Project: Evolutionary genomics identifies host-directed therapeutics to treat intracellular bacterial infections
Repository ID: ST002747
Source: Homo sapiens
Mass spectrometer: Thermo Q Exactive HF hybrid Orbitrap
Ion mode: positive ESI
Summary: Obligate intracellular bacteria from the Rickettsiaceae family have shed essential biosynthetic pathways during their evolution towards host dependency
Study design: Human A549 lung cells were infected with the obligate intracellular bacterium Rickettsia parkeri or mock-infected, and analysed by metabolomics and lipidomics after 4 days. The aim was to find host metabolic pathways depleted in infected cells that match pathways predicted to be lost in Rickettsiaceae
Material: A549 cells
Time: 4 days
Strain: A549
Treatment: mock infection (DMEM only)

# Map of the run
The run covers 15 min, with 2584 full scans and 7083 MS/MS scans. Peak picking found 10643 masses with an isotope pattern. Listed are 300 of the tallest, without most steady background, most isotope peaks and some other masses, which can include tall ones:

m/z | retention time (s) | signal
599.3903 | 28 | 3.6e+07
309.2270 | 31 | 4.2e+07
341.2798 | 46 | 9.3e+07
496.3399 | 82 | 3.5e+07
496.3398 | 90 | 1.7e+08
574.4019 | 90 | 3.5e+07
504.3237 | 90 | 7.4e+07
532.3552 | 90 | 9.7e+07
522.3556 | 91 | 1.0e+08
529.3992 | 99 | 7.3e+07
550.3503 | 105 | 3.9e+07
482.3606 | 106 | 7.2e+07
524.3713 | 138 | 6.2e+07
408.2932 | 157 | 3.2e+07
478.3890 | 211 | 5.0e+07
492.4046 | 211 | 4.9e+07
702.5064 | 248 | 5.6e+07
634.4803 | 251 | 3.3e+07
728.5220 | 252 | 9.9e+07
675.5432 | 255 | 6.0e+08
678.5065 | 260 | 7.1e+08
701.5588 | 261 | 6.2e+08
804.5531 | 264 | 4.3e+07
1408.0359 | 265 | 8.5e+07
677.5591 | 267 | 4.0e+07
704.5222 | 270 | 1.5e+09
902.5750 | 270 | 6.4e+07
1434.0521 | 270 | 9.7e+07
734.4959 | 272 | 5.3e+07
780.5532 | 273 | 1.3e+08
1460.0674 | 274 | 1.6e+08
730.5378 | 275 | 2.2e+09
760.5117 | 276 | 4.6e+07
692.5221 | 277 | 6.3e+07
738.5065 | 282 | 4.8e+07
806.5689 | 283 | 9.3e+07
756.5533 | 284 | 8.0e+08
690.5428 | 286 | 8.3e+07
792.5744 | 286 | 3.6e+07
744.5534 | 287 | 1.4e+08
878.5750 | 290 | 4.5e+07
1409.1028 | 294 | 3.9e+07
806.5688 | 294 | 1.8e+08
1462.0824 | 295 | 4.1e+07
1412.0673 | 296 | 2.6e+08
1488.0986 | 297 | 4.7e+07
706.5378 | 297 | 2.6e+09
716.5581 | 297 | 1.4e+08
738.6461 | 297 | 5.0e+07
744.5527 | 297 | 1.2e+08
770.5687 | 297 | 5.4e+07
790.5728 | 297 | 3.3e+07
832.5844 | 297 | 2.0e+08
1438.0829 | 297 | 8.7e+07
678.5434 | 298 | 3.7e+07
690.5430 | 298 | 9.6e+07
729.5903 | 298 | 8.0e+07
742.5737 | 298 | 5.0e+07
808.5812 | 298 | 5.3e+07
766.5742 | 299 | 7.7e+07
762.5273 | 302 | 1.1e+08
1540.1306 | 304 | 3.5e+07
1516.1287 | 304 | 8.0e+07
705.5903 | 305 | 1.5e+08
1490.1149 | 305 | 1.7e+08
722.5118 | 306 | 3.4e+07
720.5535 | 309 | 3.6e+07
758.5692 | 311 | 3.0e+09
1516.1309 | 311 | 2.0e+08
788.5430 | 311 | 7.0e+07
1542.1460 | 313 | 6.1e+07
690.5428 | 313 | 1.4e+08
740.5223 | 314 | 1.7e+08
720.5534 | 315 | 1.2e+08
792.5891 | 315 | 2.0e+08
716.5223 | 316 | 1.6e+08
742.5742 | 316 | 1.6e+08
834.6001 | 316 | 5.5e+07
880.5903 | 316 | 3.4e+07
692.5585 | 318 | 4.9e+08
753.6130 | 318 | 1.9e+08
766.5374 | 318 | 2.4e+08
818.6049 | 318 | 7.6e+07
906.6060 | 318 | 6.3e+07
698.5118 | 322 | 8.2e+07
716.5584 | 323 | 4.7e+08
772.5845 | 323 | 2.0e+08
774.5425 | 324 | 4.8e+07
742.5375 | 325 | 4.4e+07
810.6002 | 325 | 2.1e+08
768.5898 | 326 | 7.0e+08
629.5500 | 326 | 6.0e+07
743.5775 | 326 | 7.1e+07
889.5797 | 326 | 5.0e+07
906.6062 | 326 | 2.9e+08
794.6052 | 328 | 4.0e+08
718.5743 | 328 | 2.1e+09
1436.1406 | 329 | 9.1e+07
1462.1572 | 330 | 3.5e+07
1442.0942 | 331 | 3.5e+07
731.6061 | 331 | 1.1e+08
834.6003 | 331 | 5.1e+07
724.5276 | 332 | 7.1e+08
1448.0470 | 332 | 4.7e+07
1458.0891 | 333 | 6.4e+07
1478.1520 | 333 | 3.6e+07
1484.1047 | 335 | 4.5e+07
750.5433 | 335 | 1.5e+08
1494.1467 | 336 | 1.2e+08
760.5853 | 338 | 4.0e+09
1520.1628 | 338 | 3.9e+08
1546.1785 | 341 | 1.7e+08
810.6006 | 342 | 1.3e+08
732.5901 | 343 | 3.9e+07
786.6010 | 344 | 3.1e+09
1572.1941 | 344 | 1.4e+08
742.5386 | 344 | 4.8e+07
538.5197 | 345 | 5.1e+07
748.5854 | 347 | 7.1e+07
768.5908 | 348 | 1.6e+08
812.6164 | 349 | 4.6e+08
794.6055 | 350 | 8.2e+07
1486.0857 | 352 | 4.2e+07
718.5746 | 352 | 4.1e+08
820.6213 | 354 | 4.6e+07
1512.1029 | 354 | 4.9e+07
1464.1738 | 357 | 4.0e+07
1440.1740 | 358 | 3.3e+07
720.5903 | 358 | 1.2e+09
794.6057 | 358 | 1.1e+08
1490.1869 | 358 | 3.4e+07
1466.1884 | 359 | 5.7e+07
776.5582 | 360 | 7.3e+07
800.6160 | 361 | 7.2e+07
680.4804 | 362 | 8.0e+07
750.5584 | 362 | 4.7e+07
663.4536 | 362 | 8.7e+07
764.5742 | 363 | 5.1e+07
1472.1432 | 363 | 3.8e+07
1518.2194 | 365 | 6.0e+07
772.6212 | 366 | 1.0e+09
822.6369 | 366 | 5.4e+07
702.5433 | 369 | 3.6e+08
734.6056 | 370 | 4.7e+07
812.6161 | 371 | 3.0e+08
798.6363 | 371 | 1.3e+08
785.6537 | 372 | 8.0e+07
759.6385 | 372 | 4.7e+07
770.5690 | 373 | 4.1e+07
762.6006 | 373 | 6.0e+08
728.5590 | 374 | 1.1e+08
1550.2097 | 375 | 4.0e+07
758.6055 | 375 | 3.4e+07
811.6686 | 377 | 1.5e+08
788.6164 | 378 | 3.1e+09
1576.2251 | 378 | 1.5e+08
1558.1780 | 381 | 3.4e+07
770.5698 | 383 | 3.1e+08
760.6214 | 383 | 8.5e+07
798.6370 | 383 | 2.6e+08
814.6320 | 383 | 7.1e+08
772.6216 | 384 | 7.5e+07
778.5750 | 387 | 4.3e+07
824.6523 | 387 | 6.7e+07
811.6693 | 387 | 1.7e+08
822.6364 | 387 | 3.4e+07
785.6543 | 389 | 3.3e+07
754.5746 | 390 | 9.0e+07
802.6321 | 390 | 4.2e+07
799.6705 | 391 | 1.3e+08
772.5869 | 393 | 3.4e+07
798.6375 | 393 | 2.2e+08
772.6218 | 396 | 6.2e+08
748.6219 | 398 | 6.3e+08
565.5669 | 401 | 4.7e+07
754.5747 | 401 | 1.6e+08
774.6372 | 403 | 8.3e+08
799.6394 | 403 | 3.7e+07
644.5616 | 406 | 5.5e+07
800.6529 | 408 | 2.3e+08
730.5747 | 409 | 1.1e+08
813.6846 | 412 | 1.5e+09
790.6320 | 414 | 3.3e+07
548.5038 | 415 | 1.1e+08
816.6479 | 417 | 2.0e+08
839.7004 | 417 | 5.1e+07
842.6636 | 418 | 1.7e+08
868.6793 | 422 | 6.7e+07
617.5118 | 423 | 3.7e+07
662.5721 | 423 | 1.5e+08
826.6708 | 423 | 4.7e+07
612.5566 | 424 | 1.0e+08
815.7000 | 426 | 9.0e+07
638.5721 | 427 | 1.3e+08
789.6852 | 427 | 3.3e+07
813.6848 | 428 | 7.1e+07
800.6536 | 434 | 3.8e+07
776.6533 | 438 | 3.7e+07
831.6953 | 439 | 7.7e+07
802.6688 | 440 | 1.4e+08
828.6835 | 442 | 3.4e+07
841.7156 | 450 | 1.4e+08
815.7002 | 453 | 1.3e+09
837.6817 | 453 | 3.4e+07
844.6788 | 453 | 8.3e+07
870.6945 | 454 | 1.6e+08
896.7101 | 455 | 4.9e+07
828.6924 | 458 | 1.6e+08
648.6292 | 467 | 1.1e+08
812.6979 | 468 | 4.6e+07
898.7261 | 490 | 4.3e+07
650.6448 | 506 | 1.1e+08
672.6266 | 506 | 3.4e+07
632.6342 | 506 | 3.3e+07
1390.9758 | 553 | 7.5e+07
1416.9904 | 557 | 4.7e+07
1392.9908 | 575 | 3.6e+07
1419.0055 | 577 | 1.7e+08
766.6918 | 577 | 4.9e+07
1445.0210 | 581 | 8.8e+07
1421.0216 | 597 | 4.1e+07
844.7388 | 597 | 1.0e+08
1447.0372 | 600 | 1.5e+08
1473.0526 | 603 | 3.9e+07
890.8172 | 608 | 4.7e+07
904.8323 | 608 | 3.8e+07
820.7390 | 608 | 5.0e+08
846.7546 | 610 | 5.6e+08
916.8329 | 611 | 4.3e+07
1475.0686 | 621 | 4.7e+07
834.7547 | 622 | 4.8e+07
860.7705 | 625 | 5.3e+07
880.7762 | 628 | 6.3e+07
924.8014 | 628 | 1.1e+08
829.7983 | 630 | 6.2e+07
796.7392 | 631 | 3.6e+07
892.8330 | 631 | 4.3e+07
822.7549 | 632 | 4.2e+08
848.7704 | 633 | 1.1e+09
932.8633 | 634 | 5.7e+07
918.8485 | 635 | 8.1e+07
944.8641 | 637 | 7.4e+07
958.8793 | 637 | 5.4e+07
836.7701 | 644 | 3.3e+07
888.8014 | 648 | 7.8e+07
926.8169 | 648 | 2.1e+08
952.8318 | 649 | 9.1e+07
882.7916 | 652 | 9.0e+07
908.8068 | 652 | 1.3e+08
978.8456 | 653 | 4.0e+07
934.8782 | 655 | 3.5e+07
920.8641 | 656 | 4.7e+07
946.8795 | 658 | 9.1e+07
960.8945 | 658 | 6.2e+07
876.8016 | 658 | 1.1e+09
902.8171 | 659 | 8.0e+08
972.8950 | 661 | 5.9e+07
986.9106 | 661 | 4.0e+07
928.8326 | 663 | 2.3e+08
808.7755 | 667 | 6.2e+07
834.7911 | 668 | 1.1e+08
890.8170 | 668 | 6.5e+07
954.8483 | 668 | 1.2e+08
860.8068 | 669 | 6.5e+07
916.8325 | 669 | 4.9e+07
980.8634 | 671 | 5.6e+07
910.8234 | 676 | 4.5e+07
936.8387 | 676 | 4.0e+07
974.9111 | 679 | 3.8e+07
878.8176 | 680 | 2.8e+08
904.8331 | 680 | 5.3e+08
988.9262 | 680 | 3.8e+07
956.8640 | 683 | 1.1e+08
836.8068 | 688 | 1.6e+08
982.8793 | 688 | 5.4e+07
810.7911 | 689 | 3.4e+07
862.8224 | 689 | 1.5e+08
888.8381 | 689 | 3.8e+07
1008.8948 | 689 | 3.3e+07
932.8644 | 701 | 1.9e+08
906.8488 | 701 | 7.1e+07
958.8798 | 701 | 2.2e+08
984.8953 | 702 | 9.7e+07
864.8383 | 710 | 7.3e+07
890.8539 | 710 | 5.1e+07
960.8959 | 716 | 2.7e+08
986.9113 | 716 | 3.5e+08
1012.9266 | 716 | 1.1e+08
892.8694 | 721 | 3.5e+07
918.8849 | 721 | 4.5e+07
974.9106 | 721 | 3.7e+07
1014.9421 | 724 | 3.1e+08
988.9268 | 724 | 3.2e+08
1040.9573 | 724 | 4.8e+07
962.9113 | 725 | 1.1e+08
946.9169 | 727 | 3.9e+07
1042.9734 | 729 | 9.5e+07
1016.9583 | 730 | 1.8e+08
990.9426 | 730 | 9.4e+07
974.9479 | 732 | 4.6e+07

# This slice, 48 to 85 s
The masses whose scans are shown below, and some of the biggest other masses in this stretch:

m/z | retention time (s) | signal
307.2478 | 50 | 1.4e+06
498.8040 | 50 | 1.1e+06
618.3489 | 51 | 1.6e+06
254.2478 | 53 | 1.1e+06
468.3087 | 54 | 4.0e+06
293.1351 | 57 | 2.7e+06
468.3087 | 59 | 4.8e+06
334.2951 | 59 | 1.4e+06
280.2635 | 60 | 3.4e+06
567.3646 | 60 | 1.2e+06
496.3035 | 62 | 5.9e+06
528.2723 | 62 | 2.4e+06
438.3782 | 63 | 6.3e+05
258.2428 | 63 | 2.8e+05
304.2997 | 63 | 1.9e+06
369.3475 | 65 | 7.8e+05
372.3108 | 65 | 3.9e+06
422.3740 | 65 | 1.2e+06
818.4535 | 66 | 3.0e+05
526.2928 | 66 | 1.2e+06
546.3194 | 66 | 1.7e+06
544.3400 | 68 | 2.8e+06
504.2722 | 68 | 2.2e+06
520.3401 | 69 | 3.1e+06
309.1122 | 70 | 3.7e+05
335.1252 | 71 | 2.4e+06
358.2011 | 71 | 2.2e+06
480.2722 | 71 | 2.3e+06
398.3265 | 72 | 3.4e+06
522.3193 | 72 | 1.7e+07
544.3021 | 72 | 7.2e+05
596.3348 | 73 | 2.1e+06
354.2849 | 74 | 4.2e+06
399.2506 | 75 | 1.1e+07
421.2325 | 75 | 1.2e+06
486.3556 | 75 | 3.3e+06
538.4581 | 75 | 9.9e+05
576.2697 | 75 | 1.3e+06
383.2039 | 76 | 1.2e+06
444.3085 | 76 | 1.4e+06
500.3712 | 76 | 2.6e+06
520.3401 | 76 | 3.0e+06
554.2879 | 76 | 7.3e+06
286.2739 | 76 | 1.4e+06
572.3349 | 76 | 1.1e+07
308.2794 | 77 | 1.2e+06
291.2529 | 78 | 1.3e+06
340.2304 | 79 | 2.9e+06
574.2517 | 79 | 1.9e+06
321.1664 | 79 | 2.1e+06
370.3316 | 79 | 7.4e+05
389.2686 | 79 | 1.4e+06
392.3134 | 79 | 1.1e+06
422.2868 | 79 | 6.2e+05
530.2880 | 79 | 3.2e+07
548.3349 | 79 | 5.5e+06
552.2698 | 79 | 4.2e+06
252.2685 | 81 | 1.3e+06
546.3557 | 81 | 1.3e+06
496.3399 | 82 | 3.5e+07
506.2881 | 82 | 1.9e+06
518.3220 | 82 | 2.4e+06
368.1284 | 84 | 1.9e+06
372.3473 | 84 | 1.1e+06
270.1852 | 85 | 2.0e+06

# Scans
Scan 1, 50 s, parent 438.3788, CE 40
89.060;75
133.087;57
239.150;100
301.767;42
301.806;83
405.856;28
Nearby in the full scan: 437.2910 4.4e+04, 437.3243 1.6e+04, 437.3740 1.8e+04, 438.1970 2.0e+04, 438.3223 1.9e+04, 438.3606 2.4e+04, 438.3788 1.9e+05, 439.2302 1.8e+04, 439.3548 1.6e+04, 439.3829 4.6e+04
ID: C23H52NO6+; most likely C23H48O6 as [M+NH4]+. No structure assigned.
Structure candidates for C23H48O6 [M+NH4]+, most likely first: 2-[2-[2-[2-(2-tridecoxyethoxy)ethoxy]ethoxy]ethoxy]ethanol, CCCCCCCCCCCCCOCCOCCOCCOCCOCCO (41%) | other (59%)
Fragment ions: m/z 239.150 C10H23O6+ (loss of C13H29N)

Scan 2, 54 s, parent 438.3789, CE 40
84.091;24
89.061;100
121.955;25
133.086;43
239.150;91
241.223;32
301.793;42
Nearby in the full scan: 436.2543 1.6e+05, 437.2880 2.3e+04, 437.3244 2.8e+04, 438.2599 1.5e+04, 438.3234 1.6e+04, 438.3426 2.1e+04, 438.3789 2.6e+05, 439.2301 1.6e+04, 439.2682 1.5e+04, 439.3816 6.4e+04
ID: C23H52NO6+; most likely C23H48O6 as [M+NH4]+. No structure assigned. A better scan would help confirm this.
Fragment ions: m/z 239.150 C10H23O6+ (loss of C13H29N)

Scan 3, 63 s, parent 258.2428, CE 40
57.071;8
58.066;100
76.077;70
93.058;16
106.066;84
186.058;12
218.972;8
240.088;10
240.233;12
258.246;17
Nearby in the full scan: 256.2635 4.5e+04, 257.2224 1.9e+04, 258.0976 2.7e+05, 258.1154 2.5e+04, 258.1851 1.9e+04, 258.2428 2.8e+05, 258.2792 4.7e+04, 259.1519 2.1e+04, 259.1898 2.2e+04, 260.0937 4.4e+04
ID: C15H32NO2+; most likely C15H31NO2 as [M+H]+. No structure assigned.
Structure candidates for C15H31NO2 [M+H]+, most likely first: N-(2-hydroxyethyl)-N-methyldodecanamide, CCCCCCCCCCCC(=O)N(C)CCO (10%) | other (90%)
Fragment ions: m/z 57.071 C4H9+ | m/z 58.066 C3H8N+ | m/z 76.077 C3H10NO+ (loss of C12H22O) | m/z 240.233 C15H30NO+ (loss of H2O) | m/z 258.246 C15H32NO2+ precursor

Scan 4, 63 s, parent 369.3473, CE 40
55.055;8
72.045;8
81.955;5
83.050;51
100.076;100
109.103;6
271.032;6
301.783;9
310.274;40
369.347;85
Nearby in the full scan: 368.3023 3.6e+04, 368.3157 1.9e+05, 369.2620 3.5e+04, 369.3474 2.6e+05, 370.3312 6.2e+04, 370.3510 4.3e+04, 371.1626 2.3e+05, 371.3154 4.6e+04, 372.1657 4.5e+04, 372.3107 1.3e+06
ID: Low-mass fragments fit 100.076 C5H10NO+, 83.050 C5H7O+.

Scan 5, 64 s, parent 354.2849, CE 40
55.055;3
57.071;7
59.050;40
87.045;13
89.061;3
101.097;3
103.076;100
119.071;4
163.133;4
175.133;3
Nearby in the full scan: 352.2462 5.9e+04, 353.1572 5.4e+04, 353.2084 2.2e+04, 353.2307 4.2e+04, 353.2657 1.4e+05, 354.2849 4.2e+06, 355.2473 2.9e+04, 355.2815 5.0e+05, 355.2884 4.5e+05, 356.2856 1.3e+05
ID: C17H40NO6+; most likely C17H36O6 as [M+NH4]+. No structure assigned.
Structure candidates for C17H36O6 [M+NH4]+, most likely first: CCCCOCCOCCOCOCCOCCOCCCC (38%) | other (62%)
Fragment ions: m/z 57.071 C4H9+ | m/z 59.050 C3H7O+ | m/z 87.045 C4H7O2+ | m/z 103.076 C5H11O2+

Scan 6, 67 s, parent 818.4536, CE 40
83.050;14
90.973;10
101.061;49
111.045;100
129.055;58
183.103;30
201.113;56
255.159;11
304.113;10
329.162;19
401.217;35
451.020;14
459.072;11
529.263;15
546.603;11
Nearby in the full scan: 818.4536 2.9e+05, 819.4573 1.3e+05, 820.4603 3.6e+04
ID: Ion formula probably C40H68NO16+.
Fragment ions: m/z 83.050 C5H7O+ | m/z 101.061 C5H9O2+ | m/z 111.045 C6H7O2+ | m/z 129.055 C6H9O3+ | m/z 183.103 C10H15O3+ | m/z 201.113 C10H17O4+ | m/z 304.113 C23H14N+ | m/z 329.162 C16H25O7+ | m/z 401.217 C30H27N+•

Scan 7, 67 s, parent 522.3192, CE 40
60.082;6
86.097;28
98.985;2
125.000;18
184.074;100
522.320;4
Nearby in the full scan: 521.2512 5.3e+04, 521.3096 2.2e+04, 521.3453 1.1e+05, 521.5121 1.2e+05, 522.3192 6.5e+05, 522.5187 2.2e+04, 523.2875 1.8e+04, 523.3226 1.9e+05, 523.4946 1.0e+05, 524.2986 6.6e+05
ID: [M]+ of PC 17:1, C25H49NO8P.
Fragment ions: m/z 60.082 C3H10N+ | m/z 86.097 C5H12N+ | m/z 125.000 C2H6O4P+ | m/z 184.074 C5H15NO4P+ | m/z 522.320 C25H49NO8P+ precursor

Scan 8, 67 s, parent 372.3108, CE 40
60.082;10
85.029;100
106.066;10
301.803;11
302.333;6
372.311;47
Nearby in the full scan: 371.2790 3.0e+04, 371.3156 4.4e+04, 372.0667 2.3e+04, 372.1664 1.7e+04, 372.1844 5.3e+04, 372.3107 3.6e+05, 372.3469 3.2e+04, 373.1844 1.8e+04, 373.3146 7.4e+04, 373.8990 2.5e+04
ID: Composition C21H42NO4+; not identified further. Likely class: Fatty Acyls.
Fragment ions: m/z 60.082 C3H10N+ | m/z 85.029 C4H5O2+ | m/z 106.066 C7H8N+ | m/z 372.311 C21H42NO4+ precursor

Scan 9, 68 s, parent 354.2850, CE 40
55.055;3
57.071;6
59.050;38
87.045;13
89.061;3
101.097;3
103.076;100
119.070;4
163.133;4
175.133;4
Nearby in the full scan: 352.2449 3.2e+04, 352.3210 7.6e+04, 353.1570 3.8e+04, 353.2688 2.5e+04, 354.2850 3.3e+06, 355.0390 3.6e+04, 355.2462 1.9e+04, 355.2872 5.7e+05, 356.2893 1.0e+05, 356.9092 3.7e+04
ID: C17H40NO6+; most likely C17H36O6 as [M+NH4]+. No structure assigned. Likely class: Organooxygen compounds.
Structure candidates for C17H36O6 [M+NH4]+, most likely first: CCCCOCCOCCOCOCCOCCOCCCC (38%) | other (62%)
Fragment ions: m/z 57.071 C4H9+ | m/z 59.050 C3H7O+ | m/z 87.045 C4H7O2+ | m/z 103.076 C5H11O2+ | m/z 119.070 C5H11O3+ | m/z 175.133 C9H19O3+

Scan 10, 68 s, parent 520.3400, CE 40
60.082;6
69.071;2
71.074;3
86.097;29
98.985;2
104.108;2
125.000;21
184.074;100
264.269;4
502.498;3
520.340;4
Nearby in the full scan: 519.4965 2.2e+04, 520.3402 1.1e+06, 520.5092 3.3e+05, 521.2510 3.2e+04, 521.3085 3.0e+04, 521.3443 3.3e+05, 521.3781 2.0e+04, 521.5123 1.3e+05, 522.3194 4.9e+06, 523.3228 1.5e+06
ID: Lipid: LPC 18:2 (C26H50NO7P, [M+H]+).
Fragment ions: m/z 60.082 C3H10N+ | m/z 86.097 C5H12N+ | m/z 125.000 C2H6O4P+ | m/z 184.074 C5H15NO4P+ | m/z 520.340 C26H51NO7P+ precursor

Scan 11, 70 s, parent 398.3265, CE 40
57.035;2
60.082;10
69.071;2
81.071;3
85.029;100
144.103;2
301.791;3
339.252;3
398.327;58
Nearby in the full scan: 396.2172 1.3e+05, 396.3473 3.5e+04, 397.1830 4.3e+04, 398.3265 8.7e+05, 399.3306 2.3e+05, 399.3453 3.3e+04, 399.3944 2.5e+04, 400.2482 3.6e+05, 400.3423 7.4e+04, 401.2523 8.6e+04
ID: Composition C23H44NO4+; not identified further. Likely class: Fatty Acyls.
Fragment ions: m/z 60.082 C3H10N+ | m/z 85.029 C4H5O2+ | m/z 398.327 C23H44NO4+ precursor

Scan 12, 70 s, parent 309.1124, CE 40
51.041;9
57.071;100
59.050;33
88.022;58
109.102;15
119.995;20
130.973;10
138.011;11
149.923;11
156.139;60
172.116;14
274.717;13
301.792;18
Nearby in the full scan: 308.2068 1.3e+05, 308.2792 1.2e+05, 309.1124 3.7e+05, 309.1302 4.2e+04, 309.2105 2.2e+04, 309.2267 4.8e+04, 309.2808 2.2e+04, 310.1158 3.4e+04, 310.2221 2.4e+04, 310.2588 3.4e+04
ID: Low-mass fragments fit 156.139 C9H18NO+, 109.102 C8H13+.

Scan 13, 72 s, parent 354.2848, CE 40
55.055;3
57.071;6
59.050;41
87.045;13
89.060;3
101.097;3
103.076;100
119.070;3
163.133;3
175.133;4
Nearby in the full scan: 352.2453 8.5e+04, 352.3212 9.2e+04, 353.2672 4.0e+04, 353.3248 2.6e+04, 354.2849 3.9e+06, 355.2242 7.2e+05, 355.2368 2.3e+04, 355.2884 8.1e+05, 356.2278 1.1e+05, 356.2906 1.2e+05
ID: C17H40NO6+; most likely C17H36O6 as [M+NH4]+. No structure assigned. Likely class: Organooxygen compounds.
Structure candidates for C17H36O6 [M+NH4]+, most likely first: CCCCOCCOCCOCOCCOCCOCCCC (38%) | other (62%)
Fragment ions: m/z 57.071 C4H9+ | m/z 59.050 C3H7O+ | m/z 87.045 C4H7O2+ | m/z 103.076 C5H11O2+

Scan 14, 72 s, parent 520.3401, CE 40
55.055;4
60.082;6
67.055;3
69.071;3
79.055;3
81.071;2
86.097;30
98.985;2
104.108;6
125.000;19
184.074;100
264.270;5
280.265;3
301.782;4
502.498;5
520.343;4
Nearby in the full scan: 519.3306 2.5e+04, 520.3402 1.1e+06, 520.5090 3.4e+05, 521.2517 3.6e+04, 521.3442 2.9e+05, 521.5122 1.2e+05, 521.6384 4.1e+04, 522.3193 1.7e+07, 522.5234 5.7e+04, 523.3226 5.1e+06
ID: [M+H]+ of LPC 18:2, C26H50NO7P (rule-based lipid annotation).
Fragment ions: m/z 55.055 C4H7+ | m/z 60.082 C3H10N+ | m/z 86.097 C5H12N+ | m/z 104.108 C5H14NO+ | m/z 125.000 C2H6O4P+ | m/z 184.074 C5H15NO4P+ | m/z 264.270 C18H34N+ | m/z 520.343 C26H51NO7P+ precursor

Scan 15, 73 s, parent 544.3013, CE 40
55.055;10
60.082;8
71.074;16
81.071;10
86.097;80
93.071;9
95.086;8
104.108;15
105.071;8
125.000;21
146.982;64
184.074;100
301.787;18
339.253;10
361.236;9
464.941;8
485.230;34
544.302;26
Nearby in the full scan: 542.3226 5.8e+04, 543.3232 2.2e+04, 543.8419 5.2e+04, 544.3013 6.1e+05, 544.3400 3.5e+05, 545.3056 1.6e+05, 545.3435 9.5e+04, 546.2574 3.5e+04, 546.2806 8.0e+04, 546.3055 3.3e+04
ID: Composition C25H48NNaO8P+; not identified further. Another ion of the same compound would help confirm this.
Fragment ions: m/z 55.055 C4H7+ | m/z 60.082 C3H10N+ | m/z 81.071 C6H9+ | m/z 86.097 C5H12N+ | m/z 93.071 C7H9+ | m/z 95.086 C7H11+ | m/z 104.108 C5H14NO+ | m/z 105.071 C8H9+ | m/z 146.982 C2H5NaO4P+ | m/z 339.253 C18H36NaO4+ | m/z 485.230 C22H39NaO8P+ (loss of C3H9N) | m/z 544.302 C25H48NNaO8P+ precursor

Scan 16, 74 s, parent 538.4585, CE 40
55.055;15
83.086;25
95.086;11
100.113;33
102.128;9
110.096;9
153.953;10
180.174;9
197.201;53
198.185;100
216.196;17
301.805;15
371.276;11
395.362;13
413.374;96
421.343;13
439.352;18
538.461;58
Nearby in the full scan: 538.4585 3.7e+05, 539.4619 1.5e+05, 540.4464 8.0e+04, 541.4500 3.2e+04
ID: Low-mass fragments fit 102.128 C6H16N+, 100.113 C6H14N+, 95.086 C7H11+, 83.086 C6H11+.

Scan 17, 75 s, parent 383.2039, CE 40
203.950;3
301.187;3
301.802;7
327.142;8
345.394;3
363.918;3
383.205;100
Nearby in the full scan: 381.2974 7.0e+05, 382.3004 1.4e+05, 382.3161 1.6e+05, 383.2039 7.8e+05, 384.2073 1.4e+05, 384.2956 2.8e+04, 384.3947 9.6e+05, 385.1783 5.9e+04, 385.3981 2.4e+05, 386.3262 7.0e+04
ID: Ion formula probably C18H32NaO7+.

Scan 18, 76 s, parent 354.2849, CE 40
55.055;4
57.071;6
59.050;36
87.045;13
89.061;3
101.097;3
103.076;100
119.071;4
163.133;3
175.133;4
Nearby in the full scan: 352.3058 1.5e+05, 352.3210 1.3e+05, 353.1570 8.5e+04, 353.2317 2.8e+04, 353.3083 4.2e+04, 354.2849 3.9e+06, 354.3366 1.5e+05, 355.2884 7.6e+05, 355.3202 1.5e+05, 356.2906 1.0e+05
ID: C17H40NO6+; most likely C17H36O6 as [M+NH4]+. No structure assigned.
Structure candidates for C17H36O6 [M+NH4]+, most likely first: CCCCOCCOCCOCOCCOCCOCCCC (38%) | other (62%)
Fragment ions: m/z 57.071 C4H9+ | m/z 59.050 C3H7O+ | m/z 87.045 C4H7O2+ | m/z 103.076 C5H11O2+ | m/z 119.071 C5H11O3+

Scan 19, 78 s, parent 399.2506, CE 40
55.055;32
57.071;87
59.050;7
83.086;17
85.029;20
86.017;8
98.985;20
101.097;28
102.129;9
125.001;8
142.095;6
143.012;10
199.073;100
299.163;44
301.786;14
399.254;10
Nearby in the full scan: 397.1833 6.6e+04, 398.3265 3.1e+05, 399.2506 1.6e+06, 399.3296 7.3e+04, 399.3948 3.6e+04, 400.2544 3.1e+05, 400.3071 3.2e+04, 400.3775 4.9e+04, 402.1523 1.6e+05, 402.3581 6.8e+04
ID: Best structure, with high confidence: Tri(butoxyethyl)phosphate, CCCCOCCOP(=O)(OCCOCCCC)OCCOCCCC (C18H39O7P, [M+H]+).
Structure candidates for C18H39O7P [M+H]+, most likely first: Tri(butoxyethyl)phosphate, CCCCOCCOP(=O)(OCCOCCCC)OCCOCCCC (96%) | other (4%)
Fragment ions: m/z 55.055 C4H7+ | m/z 57.071 C4H9+ | m/z 59.050 C3H7O+ | m/z 83.086 C6H11+ | m/z 85.029 C4H5O2+ | m/z 98.985 H4O4P+ | m/z 101.097 C6H13O+ | m/z 125.001 C2H6O4P+ | m/z 143.012 C2H8O5P+ | m/z 199.073 C6H16O5P+ | m/z 299.163 C12H28O6P+ (loss of C6H12O) | m/z 399.254 C18H40O7P+ precursor

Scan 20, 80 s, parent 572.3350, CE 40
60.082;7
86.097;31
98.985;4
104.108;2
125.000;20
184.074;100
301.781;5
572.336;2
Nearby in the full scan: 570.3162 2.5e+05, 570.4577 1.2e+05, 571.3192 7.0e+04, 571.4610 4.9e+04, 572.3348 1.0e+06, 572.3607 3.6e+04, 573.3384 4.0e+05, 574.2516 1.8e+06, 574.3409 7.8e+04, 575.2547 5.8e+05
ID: Ion formula probably C29H51NO8P+.
Fragment ions: m/z 60.082 C3H10N+ | m/z 86.097 C5H12N+ | m/z 125.000 C2H6O4P+ | m/z 184.074 C5H15NO4P+ | m/z 572.336 C29H51NO8P+ precursor

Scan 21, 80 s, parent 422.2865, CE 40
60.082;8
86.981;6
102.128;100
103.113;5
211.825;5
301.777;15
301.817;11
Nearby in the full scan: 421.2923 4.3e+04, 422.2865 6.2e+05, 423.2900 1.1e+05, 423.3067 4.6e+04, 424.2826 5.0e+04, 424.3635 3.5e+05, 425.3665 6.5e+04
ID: Low-mass fragments fit 103.113 C6H15O+, 102.128 C6H16N+, 60.082 C3H10N+. Tentative formulas, best first: C19H40N3O7+, score 0.29.

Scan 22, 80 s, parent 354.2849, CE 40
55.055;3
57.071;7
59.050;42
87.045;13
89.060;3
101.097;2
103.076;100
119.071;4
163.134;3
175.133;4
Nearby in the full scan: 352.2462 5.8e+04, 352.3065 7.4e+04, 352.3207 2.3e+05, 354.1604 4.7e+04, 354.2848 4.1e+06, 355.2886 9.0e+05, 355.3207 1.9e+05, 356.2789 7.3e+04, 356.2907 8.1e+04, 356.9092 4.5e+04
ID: C17H40NO6+; most likely C17H36O6 as [M+NH4]+. No structure assigned.
Structure candidates for C17H36O6 [M+NH4]+, most likely first: CCCCOCCOCCOCOCCOCCOCCCC (38%) | other (62%)
Fragment ions: m/z 57.071 C4H9+ | m/z 59.050 C3H7O+ | m/z 87.045 C4H7O2+ | m/z 103.076 C5H11O2+ | m/z 119.071 C5H11O3+ | m/z 175.133 C9H19O3+

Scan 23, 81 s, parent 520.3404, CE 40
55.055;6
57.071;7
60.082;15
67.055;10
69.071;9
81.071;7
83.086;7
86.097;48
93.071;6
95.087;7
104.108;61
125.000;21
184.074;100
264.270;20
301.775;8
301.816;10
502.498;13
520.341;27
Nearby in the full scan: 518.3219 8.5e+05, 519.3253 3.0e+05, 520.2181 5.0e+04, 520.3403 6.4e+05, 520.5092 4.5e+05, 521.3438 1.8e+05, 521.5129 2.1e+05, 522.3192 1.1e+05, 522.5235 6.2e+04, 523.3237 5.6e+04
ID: Fragments are those of a lysophosphatidylcholine. Mass fits LPC 18:2, C26H50NO7P, as [M+H]+.
Fragment ions: m/z 55.055 C4H7+ | m/z 57.071 C4H9+ | m/z 60.082 C3H10N+ | m/z 67.055 C5H7+ | m/z 69.071 C5H9+ | m/z 81.071 C6H9+ | m/z 83.086 C6H11+ | m/z 86.097 C5H12N+ | m/z 93.071 C7H9+ | m/z 95.087 C7H11+ | m/z 104.108 C5H14NO+ | m/z 125.000 C2H6O4P+ | m/z 184.074 C5H15NO4P+ | m/z 264.270 C18H34N+ | m/z 520.341 C26H51NO7P+ precursor

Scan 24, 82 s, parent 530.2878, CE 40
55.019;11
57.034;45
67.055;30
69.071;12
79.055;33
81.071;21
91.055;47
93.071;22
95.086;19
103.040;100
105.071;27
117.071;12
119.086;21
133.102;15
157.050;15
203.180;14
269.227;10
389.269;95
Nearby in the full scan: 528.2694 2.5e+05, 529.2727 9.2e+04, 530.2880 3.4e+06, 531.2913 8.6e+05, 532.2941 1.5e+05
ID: Composition C26H45NO8P+; not identified further.
Fragment ions: m/z 55.019 C3H3O+ | m/z 57.034 C3H5O+ | m/z 67.055 C5H7+ | m/z 69.071 C5H9+ | m/z 79.055 C6H7+ | m/z 81.071 C6H9+ | m/z 91.055 C7H7+ | m/z 93.071 C7H9+ | m/z 95.086 C7H11+ | m/z 103.040 C4H7O3+ | m/z 105.071 C8H9+ | m/z 117.071 C9H9+ | m/z 119.086 C9H11+ | m/z 133.102 C10H13+ | m/z 157.050 C7H9O4+ | m/z 203.180 C15H23+

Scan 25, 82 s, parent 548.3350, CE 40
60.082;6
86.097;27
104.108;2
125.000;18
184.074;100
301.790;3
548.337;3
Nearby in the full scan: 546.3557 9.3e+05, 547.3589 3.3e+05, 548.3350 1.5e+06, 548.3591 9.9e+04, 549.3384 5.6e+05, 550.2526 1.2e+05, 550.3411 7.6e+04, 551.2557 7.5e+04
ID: Composition C27H51NO8P+; not identified further.
Fragment ions: m/z 60.082 C3H10N+ | m/z 86.097 C5H12N+ | m/z 125.000 C2H6O4P+ | m/z 184.074 C5H15NO4P+ | m/z 548.337 C27H51NO8P+ precursor

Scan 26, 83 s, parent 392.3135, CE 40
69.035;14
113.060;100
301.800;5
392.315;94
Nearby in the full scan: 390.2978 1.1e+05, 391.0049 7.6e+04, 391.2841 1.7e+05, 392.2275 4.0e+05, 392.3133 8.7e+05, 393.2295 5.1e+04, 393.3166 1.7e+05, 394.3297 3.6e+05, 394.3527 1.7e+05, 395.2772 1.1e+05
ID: Composition C22H43NNaO3+; not identified further. Another ion of the same compound would help confirm this.
Fragment ions: m/z 69.035 C4H5O+ | m/z 113.060 C6H9O2+ | m/z 392.315 C22H43NNaO3+ precursor

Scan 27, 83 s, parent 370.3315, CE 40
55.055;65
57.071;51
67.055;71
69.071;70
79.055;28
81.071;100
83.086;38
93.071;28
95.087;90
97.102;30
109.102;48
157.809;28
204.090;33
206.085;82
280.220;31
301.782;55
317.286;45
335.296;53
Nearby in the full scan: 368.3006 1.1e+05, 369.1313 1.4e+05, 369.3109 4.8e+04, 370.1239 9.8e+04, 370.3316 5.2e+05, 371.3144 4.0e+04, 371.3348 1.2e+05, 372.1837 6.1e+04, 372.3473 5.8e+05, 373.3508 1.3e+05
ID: Composition C22H44NO3+; not identified further.
Fragment ions: m/z 55.055 C4H7+ | m/z 57.071 C4H9+ | m/z 67.055 C5H7+ | m/z 69.071 C5H9+ | m/z 79.055 C6H7+ | m/z 81.071 C6H9+ | m/z 83.086 C6H11+ | m/z 93.071 C7H9+ | m/z 95.087 C7H11+ | m/z 97.102 C7H13+ | m/z 109.102 C8H13+ | m/z 317.286 C22H37O+ (loss of 2 H2O + NH3) | m/z 335.296 C22H39O2+ (loss of H2O + NH3)

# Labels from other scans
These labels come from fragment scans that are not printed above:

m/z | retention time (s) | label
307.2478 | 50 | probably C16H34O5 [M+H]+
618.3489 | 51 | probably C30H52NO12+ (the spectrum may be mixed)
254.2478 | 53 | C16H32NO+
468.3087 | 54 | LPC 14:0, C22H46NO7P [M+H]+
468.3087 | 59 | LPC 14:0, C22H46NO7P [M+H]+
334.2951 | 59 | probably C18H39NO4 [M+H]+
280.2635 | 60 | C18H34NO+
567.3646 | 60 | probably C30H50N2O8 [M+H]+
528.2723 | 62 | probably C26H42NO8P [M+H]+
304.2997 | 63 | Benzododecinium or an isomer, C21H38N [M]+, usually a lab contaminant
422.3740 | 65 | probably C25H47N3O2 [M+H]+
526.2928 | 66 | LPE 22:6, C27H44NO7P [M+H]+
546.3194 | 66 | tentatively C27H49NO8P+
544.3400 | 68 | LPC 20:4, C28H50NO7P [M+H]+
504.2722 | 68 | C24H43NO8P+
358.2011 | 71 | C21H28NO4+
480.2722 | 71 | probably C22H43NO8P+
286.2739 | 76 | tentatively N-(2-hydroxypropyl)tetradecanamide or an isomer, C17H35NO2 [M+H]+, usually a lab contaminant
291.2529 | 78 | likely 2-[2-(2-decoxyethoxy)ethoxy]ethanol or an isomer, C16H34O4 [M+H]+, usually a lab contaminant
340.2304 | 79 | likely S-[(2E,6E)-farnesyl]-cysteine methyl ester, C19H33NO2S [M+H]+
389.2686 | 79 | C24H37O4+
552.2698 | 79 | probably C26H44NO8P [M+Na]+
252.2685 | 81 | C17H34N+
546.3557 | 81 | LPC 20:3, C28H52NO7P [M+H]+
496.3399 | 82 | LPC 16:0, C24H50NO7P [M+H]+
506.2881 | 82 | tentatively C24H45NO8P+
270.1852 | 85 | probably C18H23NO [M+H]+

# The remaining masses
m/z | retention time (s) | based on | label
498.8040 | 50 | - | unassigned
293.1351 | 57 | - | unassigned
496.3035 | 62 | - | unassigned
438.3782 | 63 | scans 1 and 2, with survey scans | probably an isotope peak of 437.3738, and not the ion that its scan alone suggests
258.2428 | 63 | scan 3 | probably C15H31NO2 [M+H]+
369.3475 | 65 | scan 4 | unassigned
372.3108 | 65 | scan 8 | C21H42NO4+
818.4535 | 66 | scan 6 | tentatively C40H68NO16+
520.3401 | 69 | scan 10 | LPC 18:2, C26H50NO7P [M+H]+
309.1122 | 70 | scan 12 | unassigned
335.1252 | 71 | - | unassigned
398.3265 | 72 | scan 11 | C23H44NO4+
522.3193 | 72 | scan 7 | PC 17:1, C25H49NO8P [M]+
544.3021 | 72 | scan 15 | probably C25H48NNaO8P+
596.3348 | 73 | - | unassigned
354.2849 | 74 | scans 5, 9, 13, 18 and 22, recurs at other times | probably C17H36O6 [M+NH4]+ (perhaps background, or a peak's tail)
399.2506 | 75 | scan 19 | Tri(butoxyethyl)phosphate, C18H39O7P [M+H]+, usually a lab contaminant
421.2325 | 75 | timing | probably [M+Na]+ of the molecule that gives 399.2506 (Tri(butoxyethyl)phosphate), usually a lab contaminant
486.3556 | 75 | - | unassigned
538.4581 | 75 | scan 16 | unassigned
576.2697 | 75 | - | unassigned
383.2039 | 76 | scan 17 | tentatively C18H32NaO7+
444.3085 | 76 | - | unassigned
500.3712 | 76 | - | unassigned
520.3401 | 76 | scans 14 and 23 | LPC 18:2, C26H50NO7P [M+H]+
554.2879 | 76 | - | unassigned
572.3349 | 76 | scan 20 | tentatively C29H51NO8P+
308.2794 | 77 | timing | probably [M+NH4]+ of the molecule that gives 291.2529 (likely 2-[2-(2-decoxyethoxy)ethoxy]ethanol or an isomer), usually a lab contaminant
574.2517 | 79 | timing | probably [M+2Na-H]+ of the molecule that gives 552.2698 (C26H44NO8P)
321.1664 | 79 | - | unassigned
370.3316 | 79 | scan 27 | C22H44NO3+
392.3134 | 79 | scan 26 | probably C22H43NNaO3+
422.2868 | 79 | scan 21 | unassigned
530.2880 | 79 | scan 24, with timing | probably [M+H]+ of the molecule that gives 552.2698 (C26H44NO8P)
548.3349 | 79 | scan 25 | C27H51NO8P+
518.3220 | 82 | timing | probably [M+Na]+ of the molecule that gives 496.3399 (LPC 16:0)
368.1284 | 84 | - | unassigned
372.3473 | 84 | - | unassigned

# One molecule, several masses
- At 75 s, 2 masses probably come from one molecule, Tri(butoxyethyl)phosphate (C18H39O7P), usually a lab contaminant: 399.2506 [M+H]+ and 421.2325 [M+Na]+.
- At 78 s, 2 masses probably come from one molecule, likely 2-[2-(2-decoxyethoxy)ethoxy]ethanol or an isomer (C16H34O4), usually a lab contaminant: 291.2529 [M+H]+ and 308.2794 [M+NH4]+.
- At 79 s, 3 masses probably come from one molecule, C26H44NO8P: 552.2698 [M+Na]+, 530.2880 [M+H]+ and 574.2517 [M+2Na-H]+.
- At 82 s, 2 masses probably come from one molecule, LPC 16:0 (C24H50NO7P): 496.3399 [M+H]+ and 518.3220 [M+Na]+.